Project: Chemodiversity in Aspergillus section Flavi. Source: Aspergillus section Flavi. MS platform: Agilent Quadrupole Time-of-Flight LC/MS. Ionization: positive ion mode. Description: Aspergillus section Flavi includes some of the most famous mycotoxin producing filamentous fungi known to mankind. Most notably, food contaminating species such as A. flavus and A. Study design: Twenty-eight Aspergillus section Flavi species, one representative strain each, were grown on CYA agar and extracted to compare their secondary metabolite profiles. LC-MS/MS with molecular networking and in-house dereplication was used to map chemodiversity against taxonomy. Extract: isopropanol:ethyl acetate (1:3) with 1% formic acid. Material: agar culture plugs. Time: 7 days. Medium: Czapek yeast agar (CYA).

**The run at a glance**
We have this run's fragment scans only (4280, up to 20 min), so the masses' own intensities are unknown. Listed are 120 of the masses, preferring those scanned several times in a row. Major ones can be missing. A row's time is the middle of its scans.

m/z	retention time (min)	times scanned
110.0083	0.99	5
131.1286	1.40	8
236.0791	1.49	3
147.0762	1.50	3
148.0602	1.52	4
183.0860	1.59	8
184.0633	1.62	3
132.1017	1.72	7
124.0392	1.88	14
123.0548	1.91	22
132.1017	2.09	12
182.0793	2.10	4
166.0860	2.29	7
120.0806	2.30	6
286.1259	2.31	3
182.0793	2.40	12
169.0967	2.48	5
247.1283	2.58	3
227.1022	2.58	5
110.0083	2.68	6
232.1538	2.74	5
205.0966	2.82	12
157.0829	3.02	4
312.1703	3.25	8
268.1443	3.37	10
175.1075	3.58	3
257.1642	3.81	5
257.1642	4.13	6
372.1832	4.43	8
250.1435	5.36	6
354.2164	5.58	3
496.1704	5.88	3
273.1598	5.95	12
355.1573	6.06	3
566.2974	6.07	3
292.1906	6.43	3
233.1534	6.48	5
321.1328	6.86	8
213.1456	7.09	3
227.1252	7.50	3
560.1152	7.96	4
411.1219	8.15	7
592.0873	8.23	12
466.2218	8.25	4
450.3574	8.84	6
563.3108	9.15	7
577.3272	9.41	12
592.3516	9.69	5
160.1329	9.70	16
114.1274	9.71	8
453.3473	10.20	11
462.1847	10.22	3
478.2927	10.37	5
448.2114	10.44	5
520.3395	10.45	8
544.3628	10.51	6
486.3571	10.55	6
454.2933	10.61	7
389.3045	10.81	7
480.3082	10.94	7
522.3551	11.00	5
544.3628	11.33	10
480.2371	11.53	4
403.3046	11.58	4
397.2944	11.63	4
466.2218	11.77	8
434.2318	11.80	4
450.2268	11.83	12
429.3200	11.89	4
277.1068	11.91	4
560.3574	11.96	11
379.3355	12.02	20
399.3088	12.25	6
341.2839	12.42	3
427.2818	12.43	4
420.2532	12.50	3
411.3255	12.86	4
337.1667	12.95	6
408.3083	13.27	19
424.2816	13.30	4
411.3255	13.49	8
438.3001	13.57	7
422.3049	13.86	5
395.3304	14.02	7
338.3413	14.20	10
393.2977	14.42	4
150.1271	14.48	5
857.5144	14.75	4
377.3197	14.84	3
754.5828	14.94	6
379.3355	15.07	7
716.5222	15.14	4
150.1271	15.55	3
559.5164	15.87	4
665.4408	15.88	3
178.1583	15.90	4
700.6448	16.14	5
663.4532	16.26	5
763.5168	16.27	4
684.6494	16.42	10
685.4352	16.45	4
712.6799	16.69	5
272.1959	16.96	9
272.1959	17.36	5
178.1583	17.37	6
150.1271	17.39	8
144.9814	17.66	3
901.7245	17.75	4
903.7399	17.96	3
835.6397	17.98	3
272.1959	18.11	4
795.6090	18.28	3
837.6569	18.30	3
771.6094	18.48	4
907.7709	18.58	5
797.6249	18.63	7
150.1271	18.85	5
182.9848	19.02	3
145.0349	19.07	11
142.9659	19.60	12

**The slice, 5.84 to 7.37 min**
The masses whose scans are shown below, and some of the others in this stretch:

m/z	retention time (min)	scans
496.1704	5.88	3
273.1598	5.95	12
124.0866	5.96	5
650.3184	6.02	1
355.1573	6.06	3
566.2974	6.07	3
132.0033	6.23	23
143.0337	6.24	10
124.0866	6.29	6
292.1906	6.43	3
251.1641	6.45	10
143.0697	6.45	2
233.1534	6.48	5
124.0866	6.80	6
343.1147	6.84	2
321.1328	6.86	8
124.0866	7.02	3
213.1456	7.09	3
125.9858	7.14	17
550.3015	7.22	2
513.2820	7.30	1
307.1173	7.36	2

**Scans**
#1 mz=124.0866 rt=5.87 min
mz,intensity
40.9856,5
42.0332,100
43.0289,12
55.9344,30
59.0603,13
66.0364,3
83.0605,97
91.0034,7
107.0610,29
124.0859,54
Fragment formulas: 107.0610 C6H7N2+, 83.0605 C4H7N2+, 59.0603 C2H7N2+, 42.0332 C2H4N+. Composition C6H10N3+; not identified further. (p = 1.00)

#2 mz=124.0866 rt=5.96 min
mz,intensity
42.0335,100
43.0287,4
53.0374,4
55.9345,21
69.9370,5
Composition C6H10N3+; not identified further. (p = 0.98)

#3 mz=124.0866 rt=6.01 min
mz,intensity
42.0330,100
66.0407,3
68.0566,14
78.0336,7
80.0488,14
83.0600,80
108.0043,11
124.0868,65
Assigned ions: 83.0600 C4H7N2+, 42.0330 C2H4N+. Composition C6H10N3+; not identified further. (p = 0.98)

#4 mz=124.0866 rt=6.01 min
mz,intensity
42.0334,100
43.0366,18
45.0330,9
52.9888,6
Ion C6H10N3+, likely [M+H]+ of C6H9N3; structure open. (p = 0.89).
Ranked candidates for C6H9N3 [M+H]+: 0.27 2-amino-4,6-dimethylpyrimidine, Cc1cc(C)nc(N)n1; 0.07 3,3'-Iminobispropanenitrile, N#CCCNCCC#N; 0.06 benzene-1,3,5-triamine, Nc1cc(N)cc(N)c1; 0.60 other

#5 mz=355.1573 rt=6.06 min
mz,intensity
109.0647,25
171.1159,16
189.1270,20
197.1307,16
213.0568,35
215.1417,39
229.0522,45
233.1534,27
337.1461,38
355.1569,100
Neutral losses: H2O to 337.1461. Ion C18H27O5S+, likely [M+H]+ of C18H26O5S; structure open. This scan alone may not settle the call. (p = 0.77).
Ranked candidates for C18H26O5S [M+H]+: 0.08 19-nortestosterone sulfate, CC12CCC3C4CCC(=O)C=C4CCC3C1CCC2OS(=O)(=O)O; 0.03 CC1CCCC=CC2CC(O)CC2C2OC(=O)CSC2CC(=O)O1; 0.89 other

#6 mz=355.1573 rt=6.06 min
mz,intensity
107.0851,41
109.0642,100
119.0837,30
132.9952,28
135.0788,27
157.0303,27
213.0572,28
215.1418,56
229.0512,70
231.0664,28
Ion C18H27O5S+, likely [M+H]+ of C18H26O5S; structure open. This scan alone may not settle the call. (p = 0.77).
Ranked candidates for C18H26O5S [M+H]+: 0.16 19-nortestosterone sulfate, CC12CCC3C4CCC(=O)C=C4CCC3C1CCC2OS(=O)(=O)O; 0.84 other

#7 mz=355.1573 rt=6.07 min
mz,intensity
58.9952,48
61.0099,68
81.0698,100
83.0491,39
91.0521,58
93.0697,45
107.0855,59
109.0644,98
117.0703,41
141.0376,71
Assigned ions: 109.0644 C7H9O+, 81.0698 C6H9+. Ion C18H27O5S+, likely [M+H]+ of C18H26O5S; structure open. (p = 0.82).
Ranked candidates for C18H26O5S [M+H]+: 0.09 19-nortestosterone sulfate, CC12CCC3C4CCC(=O)C=C4CCC3C1CCC2OS(=O)(=O)O; 0.03 CC1CCCC=CC2CC(O)CC2C2OC(=O)CSC2CC(=O)O1; 0.88 other

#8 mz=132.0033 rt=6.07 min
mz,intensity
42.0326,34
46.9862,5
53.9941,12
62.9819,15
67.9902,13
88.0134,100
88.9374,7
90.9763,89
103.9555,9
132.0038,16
Likely inorganic or metal-containing ion. This scan alone may not settle the call. (p = 0.78)

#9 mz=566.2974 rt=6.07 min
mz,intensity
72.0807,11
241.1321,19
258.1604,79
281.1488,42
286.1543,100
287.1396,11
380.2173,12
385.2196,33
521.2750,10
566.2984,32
Tentatively Psegynamide C, CC(C)C(NC(=O)C(N)Cc1c[nH]c2ccccc12)C(=O)NC(C(=O)NC(Cc1ccc(O)cc1)C(=O)O)C(C)C or a related isomer (C30H39N5O6, [M+H]+). (p = 0.52). Likely class: Polypeptides.
Ranked candidates for C30H39N5O6 [M+H]+: 0.35 Psegynamide C, CC(C)C(NC(=O)C(N)Cc1c[nH]c2ccccc12)C(=O)NC(C(=O)NC(Cc1ccc(O)cc1)C(=O)O)C(C)C; 0.65 other

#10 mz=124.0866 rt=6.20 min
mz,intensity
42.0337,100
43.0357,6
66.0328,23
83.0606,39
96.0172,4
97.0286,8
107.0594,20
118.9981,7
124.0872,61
Composition C6H10N3+; not identified further. (p = 1.00)

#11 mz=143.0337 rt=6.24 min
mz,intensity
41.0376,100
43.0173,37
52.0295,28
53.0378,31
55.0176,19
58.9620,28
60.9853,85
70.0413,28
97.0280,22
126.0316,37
Assigned product ions: 43.0173 C2H3O+, 41.0376 C3H5+. Composition C6H7O4+; not identified further. (p = 0.97)

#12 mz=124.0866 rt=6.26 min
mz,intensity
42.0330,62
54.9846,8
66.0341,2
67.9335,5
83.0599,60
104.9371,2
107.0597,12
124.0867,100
Assigned ions: 107.0597 C6H7N2+, 83.0599 C4H7N2+, 42.0330 C2H4N+. Composition C6H10N3+; not identified further. (p = 1.00)

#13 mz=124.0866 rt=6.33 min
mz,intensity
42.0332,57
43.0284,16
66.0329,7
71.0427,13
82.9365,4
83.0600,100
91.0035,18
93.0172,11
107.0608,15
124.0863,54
Assigned product ions: 83.0600 C4H7N2+, 42.0332 C2H4N+. Composition C6H10N3+; not identified further. (p = 1.00)

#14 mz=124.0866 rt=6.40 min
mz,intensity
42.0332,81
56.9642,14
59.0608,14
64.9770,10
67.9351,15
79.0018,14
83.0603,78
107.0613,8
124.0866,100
Peaks explained: 83.0603 C4H7N2+, 59.0608 C2H7N2+, 42.0332 C2H4N+. Composition C6H10N3+; not identified further. (p = 1.00)

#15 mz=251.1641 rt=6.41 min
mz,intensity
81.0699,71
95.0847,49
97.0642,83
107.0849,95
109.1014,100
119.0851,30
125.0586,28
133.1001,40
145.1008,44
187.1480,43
Assigned product ions: 109.1014 C8H13+, 107.0849 C8H11+, 97.0642 C6H9O+, 81.0699 C6H9+. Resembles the [M+H-2H2O]+ spectrum of FA 18:2;O3 (m/z 293.2111); the precursor differs by -C3H6. That gives C15H23O3+. The link is tentative.

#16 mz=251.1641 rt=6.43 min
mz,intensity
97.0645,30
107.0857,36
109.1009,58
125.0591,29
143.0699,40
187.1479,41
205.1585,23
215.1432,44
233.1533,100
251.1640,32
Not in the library, but it fragments like parthenolide (C=C1C(=O)OC2C1CCC(C)=CCCC1(C)OC21) offset by +2.0157 = +H2. That gives C15H22O3 ([M+H]+). The scaffold is a hypothesis.

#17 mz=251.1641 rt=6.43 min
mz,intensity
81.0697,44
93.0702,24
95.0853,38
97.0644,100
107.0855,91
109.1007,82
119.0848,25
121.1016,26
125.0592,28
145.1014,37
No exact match. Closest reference: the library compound, CC1=CC(=O)C(=O)C(C)CC(CO)C(C)CC2C=C(C)C2CC1 ([M+H]+ 319.2268), shifted by -68.0626 (-C5H8). Likely C15H22O3, observed as [M+H]+. The formula is firmer than the structure.

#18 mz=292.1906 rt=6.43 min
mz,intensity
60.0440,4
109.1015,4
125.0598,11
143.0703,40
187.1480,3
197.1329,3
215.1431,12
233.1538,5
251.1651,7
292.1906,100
Fragment formulas: 215.1431 C15H19O+, 143.0703 C7H11O3+. Ion formula probably C17H26NO3+. (p = 0.80)

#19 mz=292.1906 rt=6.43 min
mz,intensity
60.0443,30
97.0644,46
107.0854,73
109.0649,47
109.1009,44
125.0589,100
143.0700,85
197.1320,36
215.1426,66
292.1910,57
Composition C17H26NO3+; not identified further. (p = 0.99)

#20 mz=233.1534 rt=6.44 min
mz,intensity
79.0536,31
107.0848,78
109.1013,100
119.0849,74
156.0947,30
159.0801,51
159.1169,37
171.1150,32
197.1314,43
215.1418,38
Comes out with scan 16, and together they fit one molecule, C15H22O3, as [M+H]+ there and [M+H-H2O]+ here. So this ion is probably C15H21O2+.

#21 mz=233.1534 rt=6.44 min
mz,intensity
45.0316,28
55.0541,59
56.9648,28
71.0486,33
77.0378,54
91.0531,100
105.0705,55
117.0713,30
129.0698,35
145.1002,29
Comes out with scan 16, and the two masses fit one molecule, C15H22O3, as [M+H]+ there and [M+H-H2O]+ here. So this ion is probably C15H21O2+.

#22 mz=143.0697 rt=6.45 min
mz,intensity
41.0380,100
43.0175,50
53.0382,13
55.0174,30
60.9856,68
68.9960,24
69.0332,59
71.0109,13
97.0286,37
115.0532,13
Neutral losses: C2H6O to 97.0286. Assigned product ions: 97.0286 C5H5O2+, 69.0332 C4H5O+, 68.9960 C3HO2+, 55.0174 C3H3O+, 43.0175 C2H3O+, 41.0380 C3H5+. Ion C7H11O3+, likely [M+H]+ of C7H10O3; structure open. (p = 0.76)

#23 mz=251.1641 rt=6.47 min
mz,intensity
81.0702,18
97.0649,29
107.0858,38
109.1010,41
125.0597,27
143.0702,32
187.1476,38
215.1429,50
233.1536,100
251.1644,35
Peaks explained: 233.1536 C15H21O2+, 215.1429 C15H19O+, 187.1476 C14H19+, 143.0702 C7H11O3+, 109.1010 C8H13+, 107.0858 C8H11+. Composition C15H23O3+; not identified further. (p = 1.00)

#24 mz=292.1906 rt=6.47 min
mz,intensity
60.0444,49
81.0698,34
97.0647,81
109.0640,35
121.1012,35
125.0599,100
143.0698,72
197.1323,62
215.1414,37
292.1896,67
Assigned product ions: 197.1323 C15H17+, 143.0698 C7H11O3+, 125.0599 C7H9O2+, 109.0640 C7H9O+, 97.0647 C6H9O+, 60.0444 C2H6NO+. Composition C17H26NO3+; not identified further. (p = 0.99)

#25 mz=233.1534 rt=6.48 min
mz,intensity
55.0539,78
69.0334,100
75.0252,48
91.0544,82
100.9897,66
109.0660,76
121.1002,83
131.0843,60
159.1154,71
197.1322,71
Appears at about the same time as scan 16, and together they fit one molecule, C15H22O3, as [M+H]+ there and [M+H-H2O]+ here. That would make the ion C15H21O2+.
Ranked candidates for C15H20O2 [M+H]+: 0.11 Atractylenolide II, C=C1CCCC2(C)CC3OC(=O)C(C)=C3CC12; 0.89 other

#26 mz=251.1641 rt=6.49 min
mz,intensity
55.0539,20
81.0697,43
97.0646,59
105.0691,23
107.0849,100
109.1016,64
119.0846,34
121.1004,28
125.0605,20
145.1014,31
Fragment formulas: 109.1016 C8H13+, 107.0849 C8H11+, 97.0646 C6H9O+. Composition C15H23O3+; not identified further. (p = 1.00)

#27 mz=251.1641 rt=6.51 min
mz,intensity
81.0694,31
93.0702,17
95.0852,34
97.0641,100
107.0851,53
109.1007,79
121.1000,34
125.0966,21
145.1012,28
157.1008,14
Fragments: 109.1007 C8H13+, 107.0851 C8H11+, 97.0641 C6H9O+, 95.0852 C7H11+. Ion C15H23O3+, likely [M+H]+ of C15H22O3; structure open. (p = 0.93).
Ranked candidates for C15H22O3 [M+H]+: 0.14 isotrichodermol, CC1=CC2OC3C(O)CC(C)(C2(C)CC1)C31CO1; 0.86 other

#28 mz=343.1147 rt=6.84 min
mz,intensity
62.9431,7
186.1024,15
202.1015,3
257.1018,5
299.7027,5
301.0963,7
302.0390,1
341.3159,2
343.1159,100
Composition C17H20NaO6+; not identified further. Another ion of the same compound would help confirm this.

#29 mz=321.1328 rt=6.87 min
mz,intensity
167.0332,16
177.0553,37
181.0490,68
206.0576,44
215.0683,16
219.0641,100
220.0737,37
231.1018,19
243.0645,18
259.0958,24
Fragment formulas: 259.0958 C15H15O4+, 231.1018 C14H15O3+, 219.0641 C12H11O4+, 181.0490 C9H9O4+. Ion C17H21O6+, likely [M+H]+ of C17H20O6; structure open. (p = 0.95).
Ranked candidates for C17H20O6 [M+H]+: 0.15 COc1cc(OC)c2c(=O)cc(CCCCCC(=O)O)oc2c1 (in silico); 0.08 Penithochromone I, COC(=O)CCCCc1cc(=O)c2c(OC)cc(OC)cc2o1; 0.77 other

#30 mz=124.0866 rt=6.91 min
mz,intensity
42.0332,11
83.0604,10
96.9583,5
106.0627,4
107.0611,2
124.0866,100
Peaks explained: 107.0611 C6H7N2+, 83.0604 C4H7N2+, 42.0332 C2H4N+. Composition C6H10N3+; not identified further. (p = 1.00)

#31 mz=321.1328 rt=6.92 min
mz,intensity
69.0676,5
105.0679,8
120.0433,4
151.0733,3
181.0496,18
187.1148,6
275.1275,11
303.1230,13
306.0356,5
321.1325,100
Peaks explained: 303.1230 C17H19O5+, 275.1275 C16H19O4+, 181.0496 C9H9O4+. Composition C17H21O6+; not identified further. (p = 0.92)

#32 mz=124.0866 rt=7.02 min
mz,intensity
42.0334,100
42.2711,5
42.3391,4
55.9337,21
Ion C6H10N3+, likely [M+H]+ of C6H9N3; structure open. (p = 0.77).
Ranked candidates for C6H9N3 [M+H]+: 0.33 benzene-1,3,5-triamine, Nc1cc(N)cc(N)c1; 0.09 3,3'-Iminobispropanenitrile, N#CCCNCCC#N; 0.06 benzene-1,2,4-triamine, Nc1ccc(N)c(N)c1; 0.04 2-amino-4,6-dimethylpyrimidine, Cc1cc(C)nc(N)n1; 0.48 other

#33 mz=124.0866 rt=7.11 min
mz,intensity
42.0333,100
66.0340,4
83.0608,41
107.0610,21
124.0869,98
Assigned product ions: 107.0610 C6H7N2+, 83.0608 C4H7N2+, 42.0333 C2H4N+. Composition C6H10N3+; not identified further. (p = 1.00)

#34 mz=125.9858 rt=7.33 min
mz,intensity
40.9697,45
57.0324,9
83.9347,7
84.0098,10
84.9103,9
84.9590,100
Likely inorganic or metal-containing ion. (p = 0.80)

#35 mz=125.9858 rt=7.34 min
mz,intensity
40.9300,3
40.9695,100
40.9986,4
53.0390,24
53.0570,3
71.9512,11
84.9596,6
Likely inorganic or metal-containing ion. (p = 0.80)

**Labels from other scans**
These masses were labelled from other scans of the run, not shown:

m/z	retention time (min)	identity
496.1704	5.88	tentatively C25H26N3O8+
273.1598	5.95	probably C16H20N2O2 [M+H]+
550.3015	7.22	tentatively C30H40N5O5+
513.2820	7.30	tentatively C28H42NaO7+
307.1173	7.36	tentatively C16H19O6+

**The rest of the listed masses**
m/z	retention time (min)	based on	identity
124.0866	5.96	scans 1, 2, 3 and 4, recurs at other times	probably C6H9N3 [M+H]+ (perhaps background, or a peak's tail)
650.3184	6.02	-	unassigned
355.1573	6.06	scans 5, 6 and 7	probably C18H26O5S [M+H]+
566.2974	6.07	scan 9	tentatively Psegynamide C or an isomer, C30H39N5O6 [M+H]+
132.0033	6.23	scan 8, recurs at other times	probably an inorganic or metal-containing ion (perhaps background, or a peak's tail)
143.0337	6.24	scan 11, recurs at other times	C6H7O4+ (perhaps background, or a peak's tail)
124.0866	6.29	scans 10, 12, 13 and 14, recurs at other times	C6H10N3+ (perhaps background, or a peak's tail)
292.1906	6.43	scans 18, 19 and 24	tentatively C17H26NO3+
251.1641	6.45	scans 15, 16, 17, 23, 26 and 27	probably C15H22O3 [M+H]+
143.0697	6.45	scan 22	probably C7H10O3 [M+H]+
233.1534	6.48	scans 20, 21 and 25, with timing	probably [M+H-H2O]+ of the molecule that gives 251.1641 (C15H22O3)
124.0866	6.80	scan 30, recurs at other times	C6H10N3+ (perhaps background, or a peak's tail)
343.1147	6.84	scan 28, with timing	probably [M+Na]+ of the molecule that gives 321.1328 (C17H20O6)
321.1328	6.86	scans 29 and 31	probably C17H20O6 [M+H]+
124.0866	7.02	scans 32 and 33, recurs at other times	probably C6H9N3 [M+H]+ (perhaps background, or a peak's tail)
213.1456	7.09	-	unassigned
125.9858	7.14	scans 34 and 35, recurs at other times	probably an inorganic or metal-containing ion (perhaps background, or a peak's tail)

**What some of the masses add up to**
- At 6.45 min, 2 masses probably come from one molecule, C15H22O3: 251.1641 [M+H]+ and 233.1534 [M+H-H2O]+.
- At 6.86 min, 2 masses probably come from one molecule, C17H20O6: 321.1328 [M+H]+ and 343.1147 [M+Na]+.